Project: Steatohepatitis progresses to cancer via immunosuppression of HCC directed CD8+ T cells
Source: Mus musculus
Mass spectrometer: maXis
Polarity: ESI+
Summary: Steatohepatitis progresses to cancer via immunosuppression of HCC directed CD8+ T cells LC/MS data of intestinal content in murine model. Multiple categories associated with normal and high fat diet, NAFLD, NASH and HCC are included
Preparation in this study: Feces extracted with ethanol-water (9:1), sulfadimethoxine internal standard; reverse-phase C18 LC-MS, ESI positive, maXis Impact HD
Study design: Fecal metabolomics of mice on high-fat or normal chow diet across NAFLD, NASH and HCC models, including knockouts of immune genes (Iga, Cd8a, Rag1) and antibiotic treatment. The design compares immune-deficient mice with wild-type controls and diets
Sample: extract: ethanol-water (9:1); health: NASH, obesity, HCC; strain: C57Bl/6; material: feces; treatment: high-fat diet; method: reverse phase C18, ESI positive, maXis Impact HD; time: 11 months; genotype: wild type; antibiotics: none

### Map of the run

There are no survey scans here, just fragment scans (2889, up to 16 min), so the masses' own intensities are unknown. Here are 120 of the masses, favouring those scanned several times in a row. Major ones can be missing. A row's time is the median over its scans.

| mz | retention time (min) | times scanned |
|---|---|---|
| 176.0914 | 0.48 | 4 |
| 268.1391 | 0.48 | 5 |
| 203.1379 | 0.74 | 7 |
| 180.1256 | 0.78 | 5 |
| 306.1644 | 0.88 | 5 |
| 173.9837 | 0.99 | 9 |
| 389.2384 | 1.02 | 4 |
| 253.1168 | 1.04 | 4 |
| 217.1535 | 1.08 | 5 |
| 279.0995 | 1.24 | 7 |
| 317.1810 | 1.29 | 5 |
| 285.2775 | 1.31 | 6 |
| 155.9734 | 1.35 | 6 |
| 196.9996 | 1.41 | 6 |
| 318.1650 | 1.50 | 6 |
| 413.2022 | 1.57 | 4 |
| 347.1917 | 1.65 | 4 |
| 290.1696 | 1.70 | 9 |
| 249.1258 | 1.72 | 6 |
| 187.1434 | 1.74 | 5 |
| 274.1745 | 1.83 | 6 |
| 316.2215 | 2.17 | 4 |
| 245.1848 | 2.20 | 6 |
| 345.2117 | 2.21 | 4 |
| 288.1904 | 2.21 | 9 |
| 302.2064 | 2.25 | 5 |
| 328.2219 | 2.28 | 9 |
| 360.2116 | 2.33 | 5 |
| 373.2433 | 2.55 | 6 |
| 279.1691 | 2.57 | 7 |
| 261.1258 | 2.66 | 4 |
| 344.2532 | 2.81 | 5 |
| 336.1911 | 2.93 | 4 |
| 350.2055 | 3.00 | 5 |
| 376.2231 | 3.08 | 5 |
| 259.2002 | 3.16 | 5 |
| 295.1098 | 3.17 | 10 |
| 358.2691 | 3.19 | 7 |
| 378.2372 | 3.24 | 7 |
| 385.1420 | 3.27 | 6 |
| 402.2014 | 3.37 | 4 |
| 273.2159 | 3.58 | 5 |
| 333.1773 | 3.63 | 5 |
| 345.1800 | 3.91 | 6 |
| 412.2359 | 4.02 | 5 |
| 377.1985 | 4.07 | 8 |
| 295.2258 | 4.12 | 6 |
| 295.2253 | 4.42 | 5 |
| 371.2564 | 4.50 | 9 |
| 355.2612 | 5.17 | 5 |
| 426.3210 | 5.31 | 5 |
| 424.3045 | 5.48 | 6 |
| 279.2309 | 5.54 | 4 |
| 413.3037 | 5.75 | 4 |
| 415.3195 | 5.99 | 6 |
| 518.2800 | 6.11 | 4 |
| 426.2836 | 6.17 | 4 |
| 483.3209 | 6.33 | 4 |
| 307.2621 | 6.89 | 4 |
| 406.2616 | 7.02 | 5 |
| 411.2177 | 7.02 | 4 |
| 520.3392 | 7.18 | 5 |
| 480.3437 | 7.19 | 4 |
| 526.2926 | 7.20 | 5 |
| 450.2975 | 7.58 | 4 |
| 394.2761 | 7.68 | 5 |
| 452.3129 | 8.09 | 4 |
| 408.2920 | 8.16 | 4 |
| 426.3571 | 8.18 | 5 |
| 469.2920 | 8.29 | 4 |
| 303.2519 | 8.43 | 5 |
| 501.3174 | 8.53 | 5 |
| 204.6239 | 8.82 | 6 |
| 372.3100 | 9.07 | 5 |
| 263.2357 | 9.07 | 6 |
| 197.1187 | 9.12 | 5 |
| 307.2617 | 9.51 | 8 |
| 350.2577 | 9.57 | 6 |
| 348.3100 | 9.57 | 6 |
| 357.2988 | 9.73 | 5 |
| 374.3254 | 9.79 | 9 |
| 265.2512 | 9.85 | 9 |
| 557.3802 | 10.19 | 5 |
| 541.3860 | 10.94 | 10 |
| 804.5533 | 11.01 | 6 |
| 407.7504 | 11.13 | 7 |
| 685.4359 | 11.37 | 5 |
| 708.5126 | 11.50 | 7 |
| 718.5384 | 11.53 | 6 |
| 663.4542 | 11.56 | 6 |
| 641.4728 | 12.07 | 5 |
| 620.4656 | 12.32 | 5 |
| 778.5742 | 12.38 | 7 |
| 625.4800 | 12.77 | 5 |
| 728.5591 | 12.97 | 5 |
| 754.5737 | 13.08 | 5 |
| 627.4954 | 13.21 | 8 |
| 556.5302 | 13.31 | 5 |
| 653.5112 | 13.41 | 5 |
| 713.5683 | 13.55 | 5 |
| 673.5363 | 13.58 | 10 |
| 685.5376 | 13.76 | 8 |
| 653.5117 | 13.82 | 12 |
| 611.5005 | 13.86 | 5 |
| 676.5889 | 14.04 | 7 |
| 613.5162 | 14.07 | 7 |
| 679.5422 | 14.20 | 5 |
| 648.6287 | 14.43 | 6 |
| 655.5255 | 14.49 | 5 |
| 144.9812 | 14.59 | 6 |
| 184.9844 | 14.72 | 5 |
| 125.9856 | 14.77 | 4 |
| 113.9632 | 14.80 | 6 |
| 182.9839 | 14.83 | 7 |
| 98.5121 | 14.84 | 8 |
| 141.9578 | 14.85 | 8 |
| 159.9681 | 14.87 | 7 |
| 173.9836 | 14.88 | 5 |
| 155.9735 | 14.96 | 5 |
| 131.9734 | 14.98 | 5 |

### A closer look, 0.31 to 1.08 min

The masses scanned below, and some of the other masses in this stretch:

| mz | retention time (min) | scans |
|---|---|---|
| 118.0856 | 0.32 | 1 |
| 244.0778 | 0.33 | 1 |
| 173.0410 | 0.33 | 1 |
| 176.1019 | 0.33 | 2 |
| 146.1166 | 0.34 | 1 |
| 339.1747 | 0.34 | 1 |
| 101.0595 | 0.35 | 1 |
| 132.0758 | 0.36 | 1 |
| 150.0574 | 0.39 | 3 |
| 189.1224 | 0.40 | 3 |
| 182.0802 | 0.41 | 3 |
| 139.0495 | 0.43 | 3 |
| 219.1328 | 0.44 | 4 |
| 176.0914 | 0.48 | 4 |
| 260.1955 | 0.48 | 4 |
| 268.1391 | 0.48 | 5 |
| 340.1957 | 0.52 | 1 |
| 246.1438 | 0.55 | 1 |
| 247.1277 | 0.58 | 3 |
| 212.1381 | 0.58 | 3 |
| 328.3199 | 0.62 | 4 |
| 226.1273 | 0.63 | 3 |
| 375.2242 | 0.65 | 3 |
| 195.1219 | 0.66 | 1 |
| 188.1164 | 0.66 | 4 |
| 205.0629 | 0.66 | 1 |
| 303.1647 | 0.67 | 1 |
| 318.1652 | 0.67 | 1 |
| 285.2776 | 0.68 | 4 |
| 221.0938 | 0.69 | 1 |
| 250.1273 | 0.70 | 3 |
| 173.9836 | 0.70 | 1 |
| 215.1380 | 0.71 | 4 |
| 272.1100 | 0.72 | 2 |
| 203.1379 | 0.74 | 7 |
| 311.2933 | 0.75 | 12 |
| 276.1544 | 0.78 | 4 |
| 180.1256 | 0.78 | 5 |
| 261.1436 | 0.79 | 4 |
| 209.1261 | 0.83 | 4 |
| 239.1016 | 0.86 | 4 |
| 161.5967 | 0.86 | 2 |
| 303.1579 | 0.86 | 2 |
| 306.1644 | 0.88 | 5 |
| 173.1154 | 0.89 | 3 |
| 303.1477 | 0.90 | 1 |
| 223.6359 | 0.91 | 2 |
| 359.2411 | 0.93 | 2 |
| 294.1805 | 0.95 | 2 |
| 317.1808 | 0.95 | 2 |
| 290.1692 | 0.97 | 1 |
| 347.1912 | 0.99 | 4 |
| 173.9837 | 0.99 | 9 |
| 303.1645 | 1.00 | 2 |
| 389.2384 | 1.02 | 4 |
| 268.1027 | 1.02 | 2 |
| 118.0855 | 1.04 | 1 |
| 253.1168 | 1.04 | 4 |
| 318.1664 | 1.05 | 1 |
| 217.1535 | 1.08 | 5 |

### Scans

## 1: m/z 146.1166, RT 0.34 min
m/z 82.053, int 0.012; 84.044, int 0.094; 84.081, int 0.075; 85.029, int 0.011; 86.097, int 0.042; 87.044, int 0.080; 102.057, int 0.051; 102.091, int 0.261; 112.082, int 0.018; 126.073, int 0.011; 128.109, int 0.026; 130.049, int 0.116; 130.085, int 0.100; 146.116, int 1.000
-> Composition C7H16NO2+; not identified further. (p = 1.00)

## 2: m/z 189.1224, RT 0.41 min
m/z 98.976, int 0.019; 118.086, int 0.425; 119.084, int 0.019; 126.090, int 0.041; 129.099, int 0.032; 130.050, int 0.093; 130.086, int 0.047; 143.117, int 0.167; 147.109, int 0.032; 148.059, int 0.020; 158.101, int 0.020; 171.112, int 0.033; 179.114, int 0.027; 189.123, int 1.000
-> C8H17N2O3+; most likely C8H16N2O3 as [M+H]+. No structure assigned. (p = 0.96). Class: Carboxylic acids and derivatives.
Structure candidates for C8H16N2O3 [M+H]+, most likely first: Ala-Val, CC(N)C(=O)NC(C(=O)O)C(C)C 13%; 2-(3-aminopropanoylamino)-3-methylbutanoic acid, CC(C)C(NC(=O)CCN)C(=O)O 11%; N-alpha-acetyllysine, CC(=O)NC(CCCCN)C(=O)O 3%; other 73%

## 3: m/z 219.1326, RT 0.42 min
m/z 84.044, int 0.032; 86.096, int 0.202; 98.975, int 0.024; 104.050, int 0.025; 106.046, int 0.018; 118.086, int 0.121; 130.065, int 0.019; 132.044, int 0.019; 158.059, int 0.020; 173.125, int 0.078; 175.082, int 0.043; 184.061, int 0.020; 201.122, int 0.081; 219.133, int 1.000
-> Composition C9H19N2O4+; not identified further. (p = 0.91) Class: Carboxylic acids and derivatives.

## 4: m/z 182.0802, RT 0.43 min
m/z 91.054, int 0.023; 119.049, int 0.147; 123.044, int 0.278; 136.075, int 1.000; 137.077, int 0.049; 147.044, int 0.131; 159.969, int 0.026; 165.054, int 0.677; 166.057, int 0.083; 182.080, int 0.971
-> C9H11NO3, seen as [M+H]+. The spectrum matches Tyrosine, C(=O)(O)C(N)Cc1ccc(O)cc1 (MSI level 2). Isomers are not excluded. (Organic acids and derivatives > Carboxylic acids and derivatives)

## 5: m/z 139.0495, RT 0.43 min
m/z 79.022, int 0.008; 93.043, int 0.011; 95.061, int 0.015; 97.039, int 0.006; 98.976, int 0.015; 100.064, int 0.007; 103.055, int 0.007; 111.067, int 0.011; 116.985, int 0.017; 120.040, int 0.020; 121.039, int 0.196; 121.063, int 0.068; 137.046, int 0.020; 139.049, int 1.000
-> C6H7N2O2+; most likely C6H6N2O2 as [M+H]+. No structure assigned. (p = 0.99).
Structure candidates for C6H6N2O2 [M+H]+, most likely first: Urocanic acid, O=C(O)C=Cc1cnc[nH]1 35%; other 65%

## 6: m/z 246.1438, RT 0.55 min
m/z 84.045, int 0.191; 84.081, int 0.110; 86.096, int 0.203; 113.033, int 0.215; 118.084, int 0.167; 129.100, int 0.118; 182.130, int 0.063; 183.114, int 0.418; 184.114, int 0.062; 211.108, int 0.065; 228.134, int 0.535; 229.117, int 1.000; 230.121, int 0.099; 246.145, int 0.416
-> C10H20N3O4+; most likely C10H19N3O4 as [M+H]+. No structure assigned. (p = 0.95). Class: Carboxylic acids and derivatives.
Structure candidates for C10H19N3O4 [M+H]+, most likely first: Glutaminyl-Valine, CC(C)C(NC(=O)C(N)CCC(N)=O)C(=O)O 30%; other 70%

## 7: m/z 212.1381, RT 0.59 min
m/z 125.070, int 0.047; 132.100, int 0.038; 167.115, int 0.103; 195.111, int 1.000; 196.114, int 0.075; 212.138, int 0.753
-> Composition C10H18N3O2+; not identified further. (p = 0.99).
Structure candidates, most likely first: O=C1C2CCCN2C(=O)C2CCCN12 as [M+NH4]+ 17%; NCCCC1NC(=O)C2CCCN2C1=O as [M+H]+ 4%; other 79%

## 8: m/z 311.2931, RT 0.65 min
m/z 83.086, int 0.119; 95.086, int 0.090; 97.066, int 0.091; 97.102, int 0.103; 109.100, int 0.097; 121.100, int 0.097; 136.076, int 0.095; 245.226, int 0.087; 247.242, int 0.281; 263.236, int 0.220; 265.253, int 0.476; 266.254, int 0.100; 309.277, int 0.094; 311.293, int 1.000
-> Composition C20H39O2+; not identified further. (p = 1.00) Class: Fatty Acyls.

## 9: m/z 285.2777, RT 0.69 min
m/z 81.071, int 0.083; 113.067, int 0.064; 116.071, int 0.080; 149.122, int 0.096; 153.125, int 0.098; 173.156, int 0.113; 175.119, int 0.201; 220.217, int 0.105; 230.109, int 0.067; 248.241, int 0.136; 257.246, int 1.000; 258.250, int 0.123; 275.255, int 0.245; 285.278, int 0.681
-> Composition C18H37O2+; not identified further. (p = 0.93). Class: Fatty Acyls.
Structure candidates for C18H36O2 [M+H]+, most likely first: ethyl hexadecanoate, CCCCCCCCCCCCCCCC(=O)OCC 26%; stearic acid, CCCCCCCCCCCCCCCCCC(=O)O 7%; octyl decanoate, CCCCCCCCCC(=O)OCCCCCCCC 3%; other 64%

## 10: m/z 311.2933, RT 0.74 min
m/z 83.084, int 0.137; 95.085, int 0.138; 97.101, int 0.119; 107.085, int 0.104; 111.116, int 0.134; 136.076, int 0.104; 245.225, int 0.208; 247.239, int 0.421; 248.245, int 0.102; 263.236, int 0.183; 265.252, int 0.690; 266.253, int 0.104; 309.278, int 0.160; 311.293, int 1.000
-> C20H39O2+; most likely C20H38O2 as [M+H]+. No structure assigned. (p = 0.93) Class: Fatty Acyls.

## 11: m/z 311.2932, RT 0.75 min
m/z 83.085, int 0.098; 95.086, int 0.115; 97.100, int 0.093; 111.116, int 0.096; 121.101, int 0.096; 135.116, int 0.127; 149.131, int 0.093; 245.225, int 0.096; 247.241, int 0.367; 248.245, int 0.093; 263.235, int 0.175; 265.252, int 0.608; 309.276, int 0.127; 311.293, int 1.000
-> [M+H]+ of C20H38O2. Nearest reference: FA 18:1 ethyl ester; the fit is partial. Belongs to fatty acid ester.

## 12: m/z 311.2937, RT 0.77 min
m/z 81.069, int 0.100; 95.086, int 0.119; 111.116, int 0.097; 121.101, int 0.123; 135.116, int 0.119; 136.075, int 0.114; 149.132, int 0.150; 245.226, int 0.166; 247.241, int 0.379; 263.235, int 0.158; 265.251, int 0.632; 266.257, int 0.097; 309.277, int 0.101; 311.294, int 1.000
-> C20H39O2+; most likely C20H38O2 as [M+H]+. No structure assigned. (p = 0.94) Class: Fatty Acyls.

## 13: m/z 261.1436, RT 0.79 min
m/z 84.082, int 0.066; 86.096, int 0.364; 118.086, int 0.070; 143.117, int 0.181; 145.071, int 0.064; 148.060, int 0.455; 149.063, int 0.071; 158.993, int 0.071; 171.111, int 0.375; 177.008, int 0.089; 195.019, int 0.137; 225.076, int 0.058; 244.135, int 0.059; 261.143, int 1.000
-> Composition C11H21N2O5+; not identified further. (p = 0.92) Class: Carboxylic acids and derivatives.

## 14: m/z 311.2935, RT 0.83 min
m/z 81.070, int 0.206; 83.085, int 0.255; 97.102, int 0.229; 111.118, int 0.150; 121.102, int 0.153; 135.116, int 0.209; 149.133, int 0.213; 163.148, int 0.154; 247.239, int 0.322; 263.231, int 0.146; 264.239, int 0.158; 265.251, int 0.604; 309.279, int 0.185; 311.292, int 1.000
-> C20H39O2+; most likely C20H38O2 as [M+H]+. No structure assigned. (p = 0.93) Class: Fatty Acyls.

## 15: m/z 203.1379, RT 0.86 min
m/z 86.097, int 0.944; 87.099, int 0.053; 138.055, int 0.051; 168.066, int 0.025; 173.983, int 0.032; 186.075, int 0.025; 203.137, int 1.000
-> C9H19N2O3+; most likely C9H18N2O3 as [M+H]+. No structure assigned. (p = 0.96) Class: Carboxylic acids and derivatives.

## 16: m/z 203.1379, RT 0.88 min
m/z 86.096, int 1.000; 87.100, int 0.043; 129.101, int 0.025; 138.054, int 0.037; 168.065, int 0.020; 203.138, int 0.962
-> C9H19N2O3+; most likely C9H18N2O3 as [M+H]+. No structure assigned. (p = 0.91) Class: Carboxylic acids and derivatives. A better scan would help confirm this.

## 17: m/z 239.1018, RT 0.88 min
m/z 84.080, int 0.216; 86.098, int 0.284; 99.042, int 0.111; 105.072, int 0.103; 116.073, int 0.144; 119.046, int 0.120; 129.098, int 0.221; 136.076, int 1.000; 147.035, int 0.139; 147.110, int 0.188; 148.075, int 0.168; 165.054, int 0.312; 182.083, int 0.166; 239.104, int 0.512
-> [M+H]+ of C11H14N2O4; a weak lead is Gly-Tyr, NCC(=O)NC(Cc1ccc(O)cc1)C(=O)O or something close to it. (p = 0.56) Class: Carboxylic acids and derivatives.

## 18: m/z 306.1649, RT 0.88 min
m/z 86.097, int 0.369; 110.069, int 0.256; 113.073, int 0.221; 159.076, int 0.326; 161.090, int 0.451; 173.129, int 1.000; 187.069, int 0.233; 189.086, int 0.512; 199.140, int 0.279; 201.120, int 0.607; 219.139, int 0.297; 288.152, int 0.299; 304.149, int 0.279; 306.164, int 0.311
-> Best ion formula, uncertain: C12H24N3O6+.

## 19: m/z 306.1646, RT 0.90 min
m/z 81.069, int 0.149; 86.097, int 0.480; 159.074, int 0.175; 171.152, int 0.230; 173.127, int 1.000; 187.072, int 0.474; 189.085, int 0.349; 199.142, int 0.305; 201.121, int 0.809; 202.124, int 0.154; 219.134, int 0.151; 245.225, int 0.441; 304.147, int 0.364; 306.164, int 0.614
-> Best ion formula, uncertain: C12H24N3O6+. (p = 0.73).
Structure candidates for C12H23N3O6 [M+H]+, most likely first: Ser-Leu-Ser, CC(C)CC(NC(=O)C(N)CO)C(=O)NC(CO)C(=O)O 15%; Thr-Val-Ser, CC(C)C(NC(=O)C(N)C(C)O)C(=O)NC(CO)C(=O)O 11%; Ser-Ile-Ser, CCC(C)C(NC(=O)C(N)CO)C(=O)NC(CO)C(=O)O 9%; Leu-Ser-Ser, CC(C)CC(N)C(=O)NC(CO)C(=O)NC(CO)C(=O)O 8%; other 57%

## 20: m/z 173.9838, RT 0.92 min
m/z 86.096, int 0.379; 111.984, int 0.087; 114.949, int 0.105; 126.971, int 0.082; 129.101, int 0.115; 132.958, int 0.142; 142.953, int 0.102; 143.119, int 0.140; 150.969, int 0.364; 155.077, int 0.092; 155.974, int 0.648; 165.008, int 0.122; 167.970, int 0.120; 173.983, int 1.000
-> Neutral losses: H2O to 155.974.

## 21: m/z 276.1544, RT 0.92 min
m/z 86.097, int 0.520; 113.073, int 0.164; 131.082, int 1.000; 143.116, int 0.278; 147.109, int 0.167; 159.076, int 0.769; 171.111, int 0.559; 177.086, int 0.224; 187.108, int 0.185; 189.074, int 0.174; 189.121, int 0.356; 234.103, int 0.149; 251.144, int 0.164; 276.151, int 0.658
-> Ranked ion formulas (unconfirmed): C11H22N3O5+, score 0.11.

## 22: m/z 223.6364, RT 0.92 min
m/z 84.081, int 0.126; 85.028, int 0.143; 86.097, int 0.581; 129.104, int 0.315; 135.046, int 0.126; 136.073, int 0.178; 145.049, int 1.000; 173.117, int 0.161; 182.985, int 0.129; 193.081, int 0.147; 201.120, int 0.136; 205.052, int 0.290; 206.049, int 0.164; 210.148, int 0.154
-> No annotation.

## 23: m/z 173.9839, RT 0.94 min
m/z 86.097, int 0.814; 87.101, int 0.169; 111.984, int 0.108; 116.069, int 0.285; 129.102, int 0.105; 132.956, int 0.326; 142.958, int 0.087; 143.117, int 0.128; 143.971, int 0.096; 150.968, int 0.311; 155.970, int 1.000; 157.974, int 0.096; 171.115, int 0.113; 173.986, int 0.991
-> Best ion formula, uncertain: C5H4NO4S+. A better scan would help confirm this. Much of the strong signal is not assigned to this ion.

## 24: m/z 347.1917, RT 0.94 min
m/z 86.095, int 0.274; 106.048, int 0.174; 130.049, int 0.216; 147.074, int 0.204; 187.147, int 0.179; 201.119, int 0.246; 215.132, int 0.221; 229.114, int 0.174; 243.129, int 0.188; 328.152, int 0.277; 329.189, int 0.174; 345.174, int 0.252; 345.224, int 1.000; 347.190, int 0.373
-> Best ion formula, uncertain: C14H27N4O6+. A better scan would help confirm this.

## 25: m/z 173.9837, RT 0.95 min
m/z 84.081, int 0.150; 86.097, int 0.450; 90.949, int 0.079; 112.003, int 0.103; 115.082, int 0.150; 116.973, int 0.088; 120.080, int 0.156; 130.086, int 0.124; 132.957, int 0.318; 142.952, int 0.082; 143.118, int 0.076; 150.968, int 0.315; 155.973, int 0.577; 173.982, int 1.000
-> Neutral losses: H2O to 155.973. By mass alone: 112.003 C4H2NO3+.

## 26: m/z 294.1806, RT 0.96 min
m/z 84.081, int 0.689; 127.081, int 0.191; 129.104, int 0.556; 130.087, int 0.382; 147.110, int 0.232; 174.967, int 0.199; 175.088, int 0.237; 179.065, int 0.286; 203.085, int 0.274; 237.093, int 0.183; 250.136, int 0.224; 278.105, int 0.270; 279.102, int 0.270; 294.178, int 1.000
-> Best ion formula, uncertain: C15H24N3O3+. Much of the strong signal is not assigned to this ion.

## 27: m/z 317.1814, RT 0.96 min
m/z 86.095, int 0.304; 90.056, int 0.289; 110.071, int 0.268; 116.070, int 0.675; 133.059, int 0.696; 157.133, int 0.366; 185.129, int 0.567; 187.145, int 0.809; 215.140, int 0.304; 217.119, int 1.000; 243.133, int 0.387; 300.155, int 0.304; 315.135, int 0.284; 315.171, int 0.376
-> Best ion formula, uncertain: C13H25N4O5+. A better scan would help confirm this. (p = 0.56).
Structure candidates for C13H24N4O5 [M+H]+, most likely first: Gly-Leu-Gln, CC(C)CC(NC(=O)CN)C(=O)NC(CCC(N)=O)C(=O)O 8%; Leu-Gly-Gln, CC(C)CC(N)C(=O)NCC(=O)NC(CCC(N)=O)C(=O)O 7%; Gly-Ile-Gln, CCC(C)C(NC(=O)CN)C(=O)NC(CCC(N)=O)C(=O)O 3%; Ile-Gly-Gln, CCC(C)C(N)C(=O)NCC(=O)NC(CCC(N)=O)C(=O)O 3%; other 79%

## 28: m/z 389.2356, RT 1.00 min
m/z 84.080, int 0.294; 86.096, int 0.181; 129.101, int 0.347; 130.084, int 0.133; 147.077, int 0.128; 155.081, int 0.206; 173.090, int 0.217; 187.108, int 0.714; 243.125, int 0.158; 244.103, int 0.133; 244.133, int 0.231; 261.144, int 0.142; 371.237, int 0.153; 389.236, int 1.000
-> By mass alone: 86.096 C5H12N+, 84.080 C5H10N+. Possible markers: 86.096 (leucine or isoleucine immonium), 84.080 (lysine or pipecolate immonium).

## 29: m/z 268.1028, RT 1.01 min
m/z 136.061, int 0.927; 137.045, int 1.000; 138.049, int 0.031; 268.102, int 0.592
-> Likely Adenosine, Nc1ncnc2c1ncn2C1OC(CO)C(O)C1O (C10H13N5O4, [M+H]+). (p = 0.81). Class: Purine nucleosides.
Structure candidates for C10H13N5O4 [M+H]+, most likely first: Adenosine, Nc1ncnc2c1ncn2C1OC(CO)C(O)C1O 81%; other 19%

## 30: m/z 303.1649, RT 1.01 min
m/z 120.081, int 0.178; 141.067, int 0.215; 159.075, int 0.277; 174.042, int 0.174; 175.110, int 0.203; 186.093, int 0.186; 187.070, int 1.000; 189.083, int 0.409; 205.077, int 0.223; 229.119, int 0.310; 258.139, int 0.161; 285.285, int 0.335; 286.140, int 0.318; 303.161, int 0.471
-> Neutral losses: NH3 to 286.140. By mass alone: 120.081 C8H10N+. Possible markers: 120.081 (phenylalanine immonium).

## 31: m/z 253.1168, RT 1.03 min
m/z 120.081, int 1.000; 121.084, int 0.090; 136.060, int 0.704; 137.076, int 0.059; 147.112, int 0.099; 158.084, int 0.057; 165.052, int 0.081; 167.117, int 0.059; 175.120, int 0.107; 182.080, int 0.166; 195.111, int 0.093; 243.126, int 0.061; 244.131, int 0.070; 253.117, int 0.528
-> Best ion formula, uncertain: C12H17N2O4+. (p = 0.58).
Structure candidates for C12H16N2O4 [M+H]+, most likely first: H-Phe-Ser-OH, NC(Cc1ccccc1)C(=O)NC(CO)C(=O)O 14%; other 86%

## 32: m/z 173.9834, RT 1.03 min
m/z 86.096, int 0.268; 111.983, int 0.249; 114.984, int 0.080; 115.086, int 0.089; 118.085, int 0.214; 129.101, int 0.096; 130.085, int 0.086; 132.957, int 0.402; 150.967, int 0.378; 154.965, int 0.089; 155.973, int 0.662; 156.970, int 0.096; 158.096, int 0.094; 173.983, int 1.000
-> Best ion formula, uncertain: C3H3ClFN3NaO+. A better scan would help confirm this.

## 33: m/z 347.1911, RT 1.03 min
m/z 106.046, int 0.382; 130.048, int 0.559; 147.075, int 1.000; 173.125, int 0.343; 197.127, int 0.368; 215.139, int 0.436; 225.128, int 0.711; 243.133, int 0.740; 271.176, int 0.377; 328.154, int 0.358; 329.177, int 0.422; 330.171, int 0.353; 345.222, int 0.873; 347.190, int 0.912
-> Best ion formula, uncertain: C14H27N4O6+. (p = 0.65).
Structure candidates for C14H26N4O6 [M+H]+, most likely first: CC(C)CC(N)C(=O)NC(CCC(N)=O)C(=O)NCOCC(=O)O 4%; Leu-Ser-Gln, CC(C)CC(N)C(=O)NC(CO)C(=O)NC(CCC(N)=O)C(=O)O 4%; CC(C)CC(NC(=O)CCC(N)C(=O)O)C(=O)NC(CN)C(=O)O 3%; other 89%

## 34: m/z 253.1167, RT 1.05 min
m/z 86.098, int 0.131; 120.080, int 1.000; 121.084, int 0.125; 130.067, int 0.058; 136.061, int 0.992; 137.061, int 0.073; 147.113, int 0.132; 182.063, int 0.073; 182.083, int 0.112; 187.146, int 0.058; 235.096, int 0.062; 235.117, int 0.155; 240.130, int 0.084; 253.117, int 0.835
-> C12H17N2O4+; most likely C12H16N2O4 as [M+H]+. No structure assigned. A better scan would help confirm this. (p = 0.73)

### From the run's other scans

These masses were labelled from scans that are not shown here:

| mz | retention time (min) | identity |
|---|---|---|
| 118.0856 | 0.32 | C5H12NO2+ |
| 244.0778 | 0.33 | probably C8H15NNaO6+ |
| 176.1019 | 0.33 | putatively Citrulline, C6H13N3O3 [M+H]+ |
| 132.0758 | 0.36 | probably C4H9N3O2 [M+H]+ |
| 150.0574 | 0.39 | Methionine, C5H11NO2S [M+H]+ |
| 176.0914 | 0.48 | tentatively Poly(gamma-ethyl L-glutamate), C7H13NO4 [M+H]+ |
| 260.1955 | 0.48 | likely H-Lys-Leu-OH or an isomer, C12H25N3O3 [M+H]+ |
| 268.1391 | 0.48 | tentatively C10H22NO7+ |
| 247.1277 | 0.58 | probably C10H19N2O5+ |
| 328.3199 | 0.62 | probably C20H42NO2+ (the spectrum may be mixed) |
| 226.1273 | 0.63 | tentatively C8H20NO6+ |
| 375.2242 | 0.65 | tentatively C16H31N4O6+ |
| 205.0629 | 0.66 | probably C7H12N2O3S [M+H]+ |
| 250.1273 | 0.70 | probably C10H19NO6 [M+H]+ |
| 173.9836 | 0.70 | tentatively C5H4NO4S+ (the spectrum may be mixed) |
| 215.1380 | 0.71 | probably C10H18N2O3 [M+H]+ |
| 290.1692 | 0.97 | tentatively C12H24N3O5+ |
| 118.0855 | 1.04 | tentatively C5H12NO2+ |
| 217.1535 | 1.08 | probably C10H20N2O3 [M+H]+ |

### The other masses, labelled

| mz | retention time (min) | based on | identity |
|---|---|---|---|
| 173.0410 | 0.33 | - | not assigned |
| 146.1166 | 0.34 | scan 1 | C7H16NO2+ |
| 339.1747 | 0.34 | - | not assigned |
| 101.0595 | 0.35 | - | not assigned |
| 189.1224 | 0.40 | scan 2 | probably C8H16N2O3 [M+H]+ |
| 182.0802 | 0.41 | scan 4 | putatively Tyrosine, C9H11NO3 [M+H]+ |
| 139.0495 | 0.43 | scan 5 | probably C6H6N2O2 [M+H]+ |
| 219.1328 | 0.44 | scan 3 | C9H19N2O4+ |
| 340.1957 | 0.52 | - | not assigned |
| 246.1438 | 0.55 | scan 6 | probably C10H19N3O4 [M+H]+ |
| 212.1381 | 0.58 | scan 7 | C10H18N3O2+ |
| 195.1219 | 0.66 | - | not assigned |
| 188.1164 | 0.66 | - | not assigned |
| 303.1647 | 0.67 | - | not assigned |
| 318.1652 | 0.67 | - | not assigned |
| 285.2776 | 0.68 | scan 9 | C18H37O2+ |
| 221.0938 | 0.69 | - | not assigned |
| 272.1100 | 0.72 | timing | probably [M+Na]+ of the molecule that gives 250.1273 (C10H19NO6) |
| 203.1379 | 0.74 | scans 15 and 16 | probably C9H18N2O3 [M+H]+ |
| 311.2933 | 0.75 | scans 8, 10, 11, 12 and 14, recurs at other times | tentatively FA 18:1 ethyl ester or an isomer, C20H38O2 [M+H]+ (perhaps background, or a peak's tail) |
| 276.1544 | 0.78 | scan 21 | not assigned |
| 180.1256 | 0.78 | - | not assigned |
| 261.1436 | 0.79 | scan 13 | C11H21N2O5+ |
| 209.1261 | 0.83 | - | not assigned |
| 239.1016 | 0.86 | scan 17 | tentatively Gly-Tyr or an isomer, C11H14N2O4 [M+H]+ |
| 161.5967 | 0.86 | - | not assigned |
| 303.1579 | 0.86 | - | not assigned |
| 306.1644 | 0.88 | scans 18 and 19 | tentatively C12H24N3O6+ |
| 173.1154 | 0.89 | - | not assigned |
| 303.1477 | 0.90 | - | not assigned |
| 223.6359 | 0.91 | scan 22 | not assigned |
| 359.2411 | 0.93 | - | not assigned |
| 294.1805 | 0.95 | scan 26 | tentatively C15H24N3O3+ (the spectrum may be mixed) |
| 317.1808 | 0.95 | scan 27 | tentatively C13H25N4O5+ |
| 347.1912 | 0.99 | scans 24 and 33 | tentatively C14H27N4O6+ |
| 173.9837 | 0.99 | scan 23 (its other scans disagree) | tentatively C5H4NO4S+ (the spectrum may be mixed) |
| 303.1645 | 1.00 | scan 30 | not assigned |
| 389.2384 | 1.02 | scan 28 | not assigned |
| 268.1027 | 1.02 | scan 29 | likely Adenosine, C10H13N5O4 [M+H]+ |
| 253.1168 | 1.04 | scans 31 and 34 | probably C12H16N2O4 [M+H]+ |
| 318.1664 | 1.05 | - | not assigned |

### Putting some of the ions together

- At 0.70 min, 2 masses probably come from one molecule, C10H19NO6: 250.1273 [M+H]+ and 272.1100 [M+Na]+.